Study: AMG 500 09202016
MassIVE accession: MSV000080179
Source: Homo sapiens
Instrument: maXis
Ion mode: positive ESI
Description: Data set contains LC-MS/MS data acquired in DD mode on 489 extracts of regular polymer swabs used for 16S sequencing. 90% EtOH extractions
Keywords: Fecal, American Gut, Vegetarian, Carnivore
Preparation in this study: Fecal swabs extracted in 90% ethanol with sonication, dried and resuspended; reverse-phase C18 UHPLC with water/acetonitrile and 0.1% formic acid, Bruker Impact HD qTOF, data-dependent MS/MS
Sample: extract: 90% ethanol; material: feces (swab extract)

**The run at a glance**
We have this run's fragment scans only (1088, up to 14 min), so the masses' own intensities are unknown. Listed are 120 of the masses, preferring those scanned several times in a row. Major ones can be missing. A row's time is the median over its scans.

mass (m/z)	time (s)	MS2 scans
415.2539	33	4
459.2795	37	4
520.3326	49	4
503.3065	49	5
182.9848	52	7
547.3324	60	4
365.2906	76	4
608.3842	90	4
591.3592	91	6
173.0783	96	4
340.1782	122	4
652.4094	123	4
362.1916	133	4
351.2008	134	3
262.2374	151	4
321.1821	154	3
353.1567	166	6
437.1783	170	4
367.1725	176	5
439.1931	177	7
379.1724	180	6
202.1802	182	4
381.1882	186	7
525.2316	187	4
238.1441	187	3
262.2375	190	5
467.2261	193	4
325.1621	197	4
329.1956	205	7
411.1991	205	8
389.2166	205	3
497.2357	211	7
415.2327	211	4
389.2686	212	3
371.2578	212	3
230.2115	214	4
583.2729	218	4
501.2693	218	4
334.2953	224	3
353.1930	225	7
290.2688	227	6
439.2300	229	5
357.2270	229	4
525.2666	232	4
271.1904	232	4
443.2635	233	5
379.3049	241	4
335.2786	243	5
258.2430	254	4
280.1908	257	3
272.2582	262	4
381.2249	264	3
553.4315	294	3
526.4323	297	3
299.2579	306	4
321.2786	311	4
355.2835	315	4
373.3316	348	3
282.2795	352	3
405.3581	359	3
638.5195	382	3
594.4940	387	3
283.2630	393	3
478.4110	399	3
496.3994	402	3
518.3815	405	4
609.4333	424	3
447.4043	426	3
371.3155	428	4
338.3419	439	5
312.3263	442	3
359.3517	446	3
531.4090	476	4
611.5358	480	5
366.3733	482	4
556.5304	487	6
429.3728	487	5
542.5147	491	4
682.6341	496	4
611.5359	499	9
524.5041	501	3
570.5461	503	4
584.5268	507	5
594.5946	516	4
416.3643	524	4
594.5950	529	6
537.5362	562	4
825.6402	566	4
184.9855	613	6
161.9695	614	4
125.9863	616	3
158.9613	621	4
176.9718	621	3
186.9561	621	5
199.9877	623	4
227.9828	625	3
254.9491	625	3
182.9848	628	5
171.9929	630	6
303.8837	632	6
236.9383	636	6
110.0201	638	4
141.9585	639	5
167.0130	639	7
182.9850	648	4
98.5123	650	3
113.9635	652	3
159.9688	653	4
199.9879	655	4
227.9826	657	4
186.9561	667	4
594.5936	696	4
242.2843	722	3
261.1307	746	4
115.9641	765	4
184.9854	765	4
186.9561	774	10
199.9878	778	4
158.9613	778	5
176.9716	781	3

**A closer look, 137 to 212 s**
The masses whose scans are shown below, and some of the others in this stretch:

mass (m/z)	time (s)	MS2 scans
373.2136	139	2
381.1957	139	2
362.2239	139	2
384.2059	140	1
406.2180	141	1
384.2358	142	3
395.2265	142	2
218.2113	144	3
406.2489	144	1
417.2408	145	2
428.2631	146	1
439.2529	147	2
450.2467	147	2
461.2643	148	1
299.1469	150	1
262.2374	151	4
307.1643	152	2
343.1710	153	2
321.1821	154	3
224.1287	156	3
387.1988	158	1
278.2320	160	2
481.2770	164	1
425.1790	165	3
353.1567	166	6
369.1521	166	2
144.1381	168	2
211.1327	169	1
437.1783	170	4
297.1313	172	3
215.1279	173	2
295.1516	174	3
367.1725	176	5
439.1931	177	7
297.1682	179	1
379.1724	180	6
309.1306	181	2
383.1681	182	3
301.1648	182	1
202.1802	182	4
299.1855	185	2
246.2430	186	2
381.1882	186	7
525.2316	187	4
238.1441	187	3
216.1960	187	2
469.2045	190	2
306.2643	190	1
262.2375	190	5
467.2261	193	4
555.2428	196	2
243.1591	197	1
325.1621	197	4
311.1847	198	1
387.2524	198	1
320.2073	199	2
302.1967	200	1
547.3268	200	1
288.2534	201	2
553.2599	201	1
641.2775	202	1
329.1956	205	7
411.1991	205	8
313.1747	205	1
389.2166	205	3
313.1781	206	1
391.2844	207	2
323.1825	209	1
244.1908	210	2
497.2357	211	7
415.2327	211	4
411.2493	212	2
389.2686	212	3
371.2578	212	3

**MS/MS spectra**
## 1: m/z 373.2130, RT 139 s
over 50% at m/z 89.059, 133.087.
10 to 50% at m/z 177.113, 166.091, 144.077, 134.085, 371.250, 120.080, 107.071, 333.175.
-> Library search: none. No confident formula. By mass alone: 107.071 C4H11O3+, 89.059 C4H9O2+.

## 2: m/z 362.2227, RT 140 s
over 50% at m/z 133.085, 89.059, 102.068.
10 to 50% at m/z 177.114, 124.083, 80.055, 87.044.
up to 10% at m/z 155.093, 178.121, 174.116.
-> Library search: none. No confident formula. By mass alone: 89.059 C4H9O2+, 87.044 C4H7O2+.

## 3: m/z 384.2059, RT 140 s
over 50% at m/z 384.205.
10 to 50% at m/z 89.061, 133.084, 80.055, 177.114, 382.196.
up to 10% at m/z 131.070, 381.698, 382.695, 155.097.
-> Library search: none. No confident formula. By mass alone: 89.061 C4H9O2+.

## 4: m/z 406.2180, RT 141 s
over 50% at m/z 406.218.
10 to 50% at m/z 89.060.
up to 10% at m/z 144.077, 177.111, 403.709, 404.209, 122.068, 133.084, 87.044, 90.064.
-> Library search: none. No confident formula. By mass alone: 89.060 C4H9O2+, 87.044 C4H7O2+.

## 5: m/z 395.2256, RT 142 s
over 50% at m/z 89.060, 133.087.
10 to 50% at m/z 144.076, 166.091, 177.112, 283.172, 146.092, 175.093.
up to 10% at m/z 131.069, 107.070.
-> Best ion formula, uncertain: C18H35O9+. A better scan would help confirm this. (p = 0.71).
Assigned peaks: 89.060 C4H9O2+; 107.070 C4H11O3+; 131.069 C6H11O3+; 133.087 C6H13O3+; 177.112 C8H17O4+

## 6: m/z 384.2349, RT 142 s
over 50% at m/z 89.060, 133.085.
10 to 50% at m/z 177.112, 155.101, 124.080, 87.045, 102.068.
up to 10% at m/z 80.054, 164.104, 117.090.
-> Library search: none. No confident formula. By mass alone: 89.060 C4H9O2+, 87.045 C4H7O2+.

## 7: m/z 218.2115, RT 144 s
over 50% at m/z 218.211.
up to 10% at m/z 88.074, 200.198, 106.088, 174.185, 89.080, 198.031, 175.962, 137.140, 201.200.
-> Likely formula C12H27NO2 ([M+H]+, ion C12H28NO2+).

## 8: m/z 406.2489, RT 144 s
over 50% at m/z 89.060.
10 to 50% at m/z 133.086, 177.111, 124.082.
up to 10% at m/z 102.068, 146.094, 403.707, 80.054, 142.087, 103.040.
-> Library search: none. No confident formula. By mass alone: 133.086 C6H13O3+, 103.040 C4H7O3+, 89.060 C4H9O2+.

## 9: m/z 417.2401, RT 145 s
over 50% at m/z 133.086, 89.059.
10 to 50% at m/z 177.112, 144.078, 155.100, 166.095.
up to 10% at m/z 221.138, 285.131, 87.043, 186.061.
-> Reads as magnesium adduct ion (MgC13H37N4O9+). (p = 0.59)

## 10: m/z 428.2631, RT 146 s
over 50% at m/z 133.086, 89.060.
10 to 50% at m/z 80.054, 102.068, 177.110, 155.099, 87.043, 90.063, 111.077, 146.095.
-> Best ion formula, uncertain: C22H38NO7+. A better scan would help confirm this. (p = 0.79).
Assigned peaks: 87.043 C4H7O2+; 89.060 C4H9O2+; 133.086 C6H13O3+

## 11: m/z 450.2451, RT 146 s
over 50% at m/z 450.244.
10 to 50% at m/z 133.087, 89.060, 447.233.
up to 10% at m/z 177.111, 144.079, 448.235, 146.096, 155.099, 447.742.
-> Best ion formula, uncertain: C22H37NNaO7+. This ion alone may not settle the call. (p = 0.77).
Assigned peaks: 89.060 C4H9O2+; 133.087 C6H13O3+; 144.079 C8H11NNa+; 146.096 C10H12N+; 450.244 C22H37NNaO7+ (precursor)

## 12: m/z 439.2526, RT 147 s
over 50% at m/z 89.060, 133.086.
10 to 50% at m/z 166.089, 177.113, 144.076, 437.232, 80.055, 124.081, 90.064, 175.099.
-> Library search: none. No confident formula. By mass alone: 144.076 C5H10N3O2+, 89.060 C4H9O2+.

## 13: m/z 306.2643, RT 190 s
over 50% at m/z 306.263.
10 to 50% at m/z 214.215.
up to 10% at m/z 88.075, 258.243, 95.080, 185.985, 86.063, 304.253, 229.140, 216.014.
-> Best ion formula, uncertain: C16H36NO4+. A better scan would help confirm this.

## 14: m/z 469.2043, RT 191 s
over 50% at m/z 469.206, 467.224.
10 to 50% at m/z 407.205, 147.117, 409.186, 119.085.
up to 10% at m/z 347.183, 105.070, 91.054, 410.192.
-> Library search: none. No confident formula. By mass alone: 147.117 C11H15+, 119.085 C9H11+, 105.070 C8H9+, 91.054 C7H7+.

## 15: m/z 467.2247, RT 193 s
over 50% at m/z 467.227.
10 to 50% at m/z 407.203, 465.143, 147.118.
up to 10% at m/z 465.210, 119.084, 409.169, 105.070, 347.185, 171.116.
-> Likely formula C22H36O9 ([M+Na]+, ion C22H36NaO9+). A better scan would help confirm this. (p = 0.78).
Assigned peaks: 105.070 C8H9+; 147.118 C11H15+; 171.116 C13H15+; 347.185 C20H27O5+; 407.203 C20H32NaO7+ (loss of C2H4O2); 467.227 C22H36NaO9+ (precursor)

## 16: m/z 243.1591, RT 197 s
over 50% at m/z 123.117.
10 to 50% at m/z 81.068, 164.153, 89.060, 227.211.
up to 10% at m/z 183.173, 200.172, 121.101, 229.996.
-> Likely formula C13H22O4 ([M+H]+, ion C13H23O4+). A better scan would help confirm this. (p = 0.88).
Assigned peaks: 89.060 C4H9O2+; 121.101 C9H13+; 123.117 C9H15+

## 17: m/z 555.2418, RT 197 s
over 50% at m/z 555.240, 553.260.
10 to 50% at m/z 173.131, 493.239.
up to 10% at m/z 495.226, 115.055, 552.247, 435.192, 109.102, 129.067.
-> Best ion formula, uncertain: C25H40NaO12+. A better scan would help confirm this.

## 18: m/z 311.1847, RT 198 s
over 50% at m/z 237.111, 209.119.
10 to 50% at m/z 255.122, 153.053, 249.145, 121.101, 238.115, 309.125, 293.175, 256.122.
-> Likely formula C17H26O5 ([M+H]+, ion C17H27O5+).

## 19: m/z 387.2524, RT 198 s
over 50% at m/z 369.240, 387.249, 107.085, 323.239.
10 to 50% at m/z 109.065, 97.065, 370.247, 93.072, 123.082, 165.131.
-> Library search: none. No confident formula. By mass alone: 109.065 C7H9O+, 107.085 C8H11+.

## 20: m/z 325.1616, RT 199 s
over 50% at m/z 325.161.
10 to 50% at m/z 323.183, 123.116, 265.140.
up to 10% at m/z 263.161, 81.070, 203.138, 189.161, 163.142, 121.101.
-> Likely formula C15H26O6 ([M+Na]+, ion C15H26NaO6+). (p = 0.95).
Assigned peaks: 81.070 C6H9+; 121.101 C9H13+; 123.116 C9H15+; 263.161 C14H24NaO3+ (loss of CH2O3); 265.140 C13H22NaO4+ (loss of C2H4O2); 325.161 C15H26NaO6+ (precursor)
Possible structures for C15H26O6 [M+Na]+ (probability): 2,2-bis(acetyloxymethyl)heptyl acetate, CCCCCC(COC(C)=O)(COC(C)=O)COC(C)=O: 0.08; (3,6-diacetyloxy-2,4-dimethylheptyl) acetate, CC(=O)OCC(C)C(OC(C)=O)C(C)CC(C)OC(C)=O: 0.08; something else: 0.84

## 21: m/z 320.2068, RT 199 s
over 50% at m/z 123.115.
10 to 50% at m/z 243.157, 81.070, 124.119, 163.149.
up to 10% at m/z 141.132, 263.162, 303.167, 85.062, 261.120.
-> Comes out with scan 20, and together they fit one molecule, C15H26O6, as [M+Na]+ there and [M+NH4]+ here. That would make the ion C15H30NO6+.

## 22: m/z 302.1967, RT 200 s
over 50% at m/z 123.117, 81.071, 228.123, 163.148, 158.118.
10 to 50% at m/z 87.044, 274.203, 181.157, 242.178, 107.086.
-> Likely formula C15H27NO5 ([M+H]+, ion C15H28NO5+). (p = 0.83).
Assigned peaks: 87.044 C4H7O2+; 107.086 C8H11+; 123.117 C9H15+; 158.118 C8H16NO2+; 163.148 C12H19+; 228.123 C11H18NO4+ (loss of C4H10O); 274.203 C14H28NO4+ (loss of CO)

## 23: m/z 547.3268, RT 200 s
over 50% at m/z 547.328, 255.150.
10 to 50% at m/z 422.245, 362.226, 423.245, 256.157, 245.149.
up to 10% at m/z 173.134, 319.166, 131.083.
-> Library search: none. No confident formula.

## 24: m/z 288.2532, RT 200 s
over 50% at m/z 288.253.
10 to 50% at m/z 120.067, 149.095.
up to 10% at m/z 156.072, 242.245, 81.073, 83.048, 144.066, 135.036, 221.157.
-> Best ion formula, uncertain: C16H34NO3+.

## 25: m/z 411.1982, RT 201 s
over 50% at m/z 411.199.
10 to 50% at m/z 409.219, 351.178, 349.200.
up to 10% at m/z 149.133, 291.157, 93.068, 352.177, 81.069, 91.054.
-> Likely formula C19H32O8 ([M+Na]+, ion C19H32NaO8+). (p = 0.86).
Assigned peaks: 81.069 C6H9+; 91.054 C7H7+; 149.133 C11H17+; 291.157 C15H24NaO4+; 349.200 C18H30NaO5+ (loss of CH2O3); 351.178 C17H28NaO6+ (loss of C2H4O2); 411.199 C19H32NaO8+ (precursor)

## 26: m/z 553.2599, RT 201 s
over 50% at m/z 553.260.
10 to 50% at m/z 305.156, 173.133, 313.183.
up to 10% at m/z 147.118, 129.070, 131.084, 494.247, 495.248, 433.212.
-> Best ion formula, uncertain: C26H42NaO11+. A better scan would help confirm this.

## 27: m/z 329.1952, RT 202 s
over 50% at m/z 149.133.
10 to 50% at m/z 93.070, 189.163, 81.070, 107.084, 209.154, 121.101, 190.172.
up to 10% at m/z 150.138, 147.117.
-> Likely formula C17H28O6 ([M+H]+, ion C17H29O6+). (p = 0.82). Class: Carboxylic acids and derivatives.
Assigned peaks: 81.070 C6H9+; 93.070 C7H9+; 121.101 C9H13+; 147.117 C11H15+; 149.133 C11H17+; 189.163 C14H21+; 190.172 C14H22+•; 209.154 C13H21O2+

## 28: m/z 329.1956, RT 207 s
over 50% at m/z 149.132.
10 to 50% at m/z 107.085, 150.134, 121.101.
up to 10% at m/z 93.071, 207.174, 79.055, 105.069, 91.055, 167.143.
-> Likely formula C17H28O6 ([M+H]+, ion C17H29O6+). (p = 0.87). Class: Carboxylic acids and derivatives.
Assigned peaks: 79.055 C6H7+; 91.055 C7H7+; 93.071 C7H9+; 105.069 C8H9+; 107.085 C8H11+; 121.101 C9H13+; 149.132 C11H17+; 167.143 C11H19O+; 207.174 C14H23O+

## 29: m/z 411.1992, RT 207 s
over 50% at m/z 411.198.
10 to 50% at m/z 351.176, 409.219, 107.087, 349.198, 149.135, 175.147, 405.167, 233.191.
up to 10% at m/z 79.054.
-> Best ion formula, uncertain: C19H32NaO8+. (p = 0.84).
Assigned peaks: 79.054 C6H7+; 175.147 C13H19+; 233.191 C16H25O+; 349.198 C18H30NaO5+ (loss of CH2O3); 351.176 C17H28NaO6+ (loss of C2H4O2); 411.198 C19H32NaO8+ (precursor)

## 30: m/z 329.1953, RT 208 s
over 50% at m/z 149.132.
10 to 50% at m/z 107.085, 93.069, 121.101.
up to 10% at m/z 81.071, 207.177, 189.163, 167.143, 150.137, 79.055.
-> Likely formula C17H28O6 ([M+H]+, ion C17H29O6+). (p = 0.86). Class: Carboxylic acids and derivatives.
Assigned peaks: 79.055 C6H7+; 93.069 C7H9+; 107.085 C8H11+; 121.101 C9H13+; 149.132 C11H17+; 167.143 C11H19O+; 189.163 C14H21+

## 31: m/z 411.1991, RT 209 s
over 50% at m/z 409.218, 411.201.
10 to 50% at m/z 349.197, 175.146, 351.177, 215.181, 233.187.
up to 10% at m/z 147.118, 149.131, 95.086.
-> Best ion formula, uncertain: C19H32NaO8+.

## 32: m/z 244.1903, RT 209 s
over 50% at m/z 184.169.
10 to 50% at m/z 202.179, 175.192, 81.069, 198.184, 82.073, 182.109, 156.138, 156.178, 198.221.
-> Likely formula C13H25NO3 ([M+H]+, ion C13H26NO3+). (p = 0.78).
Assigned peaks: 81.069 C6H9+; 156.138 C9H18NO+ (loss of C4H8O2); 184.169 C11H22NO+ (loss of C2H4O2); 198.184 C12H24NO+ (loss of CH2O2); 202.179 C11H24NO2+ (loss of C2H2O)
Possible structures for C13H25NO3 [M+H]+ (probability): 11-acetamidoundecanoic acid, CC(=O)NCCCCCCCCCCC(=O)O: 0.17; COC(=O)CCCCCCCCCNC(C)=O (in silico): 0.04; something else: 0.79

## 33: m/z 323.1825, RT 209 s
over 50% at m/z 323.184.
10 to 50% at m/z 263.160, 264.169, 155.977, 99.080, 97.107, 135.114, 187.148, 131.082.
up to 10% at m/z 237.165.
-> Best ion formula, uncertain: C16H28NaO5+. A better scan would help confirm this. (p = 0.73).
Assigned peaks: 99.080 C6H11O+; 187.148 C14H19+; 263.160 C14H24NaO3+ (loss of C2H4O2); 323.184 C16H28NaO5+ (precursor)

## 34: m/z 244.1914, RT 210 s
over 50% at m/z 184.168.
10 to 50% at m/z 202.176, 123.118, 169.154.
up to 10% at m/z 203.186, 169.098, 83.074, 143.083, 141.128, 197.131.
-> Best ion formula, uncertain: C13H26NO3+. (p = 0.83).
Assigned peaks: 141.128 C9H17O+; 184.168 C11H22NO+ (loss of C2H4O2)
Possible structures for C13H25NO3 [M+H]+ (probability): 11-acetamidoundecanoic acid, CC(=O)NCCCCCCCCCCC(=O)O: 0.17; something else: 0.83

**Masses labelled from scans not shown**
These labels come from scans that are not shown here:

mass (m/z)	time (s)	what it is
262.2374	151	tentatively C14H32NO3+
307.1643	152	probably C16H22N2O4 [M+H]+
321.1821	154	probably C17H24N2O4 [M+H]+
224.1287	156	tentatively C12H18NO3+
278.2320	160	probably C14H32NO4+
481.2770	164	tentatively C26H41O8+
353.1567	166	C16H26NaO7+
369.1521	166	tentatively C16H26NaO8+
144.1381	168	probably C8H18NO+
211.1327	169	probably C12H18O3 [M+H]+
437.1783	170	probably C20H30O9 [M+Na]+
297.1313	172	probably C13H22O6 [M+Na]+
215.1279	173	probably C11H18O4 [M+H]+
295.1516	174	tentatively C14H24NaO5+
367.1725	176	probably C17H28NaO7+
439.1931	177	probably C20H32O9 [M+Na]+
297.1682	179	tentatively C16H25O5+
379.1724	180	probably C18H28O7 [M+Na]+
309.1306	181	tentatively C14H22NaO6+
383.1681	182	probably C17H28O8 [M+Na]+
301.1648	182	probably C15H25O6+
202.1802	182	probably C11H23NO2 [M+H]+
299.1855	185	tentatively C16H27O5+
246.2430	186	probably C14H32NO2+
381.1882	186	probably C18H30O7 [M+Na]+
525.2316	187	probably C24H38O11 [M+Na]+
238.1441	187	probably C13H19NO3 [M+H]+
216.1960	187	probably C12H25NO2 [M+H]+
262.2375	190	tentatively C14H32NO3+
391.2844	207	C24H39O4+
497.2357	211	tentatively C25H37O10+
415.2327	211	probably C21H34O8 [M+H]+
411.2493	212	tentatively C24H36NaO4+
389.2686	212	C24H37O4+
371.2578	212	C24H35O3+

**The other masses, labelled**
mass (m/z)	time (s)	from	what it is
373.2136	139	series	probably an ethoxylated polymer, in a series with steps of C2H4O
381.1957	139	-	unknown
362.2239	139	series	probably an ethoxylated polymer, in a series with steps of C2H4O
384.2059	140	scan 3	unknown
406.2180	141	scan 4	unknown
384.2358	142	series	probably an ethoxylated polymer, in a series with steps of C2H4O
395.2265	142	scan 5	tentatively C18H35O9+, in a PEG-type series, so probably a contaminant
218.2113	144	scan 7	probably C12H27NO2 [M+H]+
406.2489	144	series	probably an ethoxylated polymer, in a series with steps of C2H4O
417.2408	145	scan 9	probably a magnesium adduct ion, in a PEG-type series, so probably a contaminant
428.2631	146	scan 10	tentatively C22H38NO7+, in a PEG-type series, so probably a contaminant
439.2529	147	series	probably an ethoxylated polymer, in a series with steps of C2H4O
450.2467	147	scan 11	tentatively C22H37NNaO7+
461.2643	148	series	probably an ethoxylated polymer, in a series with steps of C2H4O
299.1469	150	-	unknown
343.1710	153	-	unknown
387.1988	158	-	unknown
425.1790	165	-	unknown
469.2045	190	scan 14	unknown
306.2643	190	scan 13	tentatively C16H36NO4+
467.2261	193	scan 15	probably C22H36O9 [M+Na]+
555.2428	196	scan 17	tentatively C25H40NaO12+
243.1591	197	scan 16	probably C13H22O4 [M+H]+
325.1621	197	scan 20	probably C15H26O6 [M+Na]+
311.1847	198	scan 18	probably C17H26O5 [M+H]+
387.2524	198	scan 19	unknown
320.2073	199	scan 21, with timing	probably [M+NH4]+ of the molecule that gives 325.1621 (C15H26O6)
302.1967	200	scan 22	probably C15H27NO5 [M+H]+
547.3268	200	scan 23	unknown
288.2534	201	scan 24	tentatively C16H34NO3+
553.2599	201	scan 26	tentatively C26H42NaO11+
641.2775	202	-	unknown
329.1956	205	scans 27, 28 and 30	probably C17H28O6 [M+H]+
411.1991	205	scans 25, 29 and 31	probably C19H32O8 [M+Na]+
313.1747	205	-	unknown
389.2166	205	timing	probably [M+H]+ of the molecule that gives 411.1991 (C19H32O8)
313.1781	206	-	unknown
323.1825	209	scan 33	tentatively C16H28NaO5+
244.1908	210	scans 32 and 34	probably C13H25NO3 [M+H]+

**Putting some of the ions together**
- At 197 s, 2 masses probably come from one molecule, C15H26O6: 325.1621 [M+Na]+ and 320.2073 [M+NH4]+.
- At 205 s, 2 masses probably come from one molecule, C19H32O8: 411.1991 [M+Na]+ and 389.2166 [M+H]+.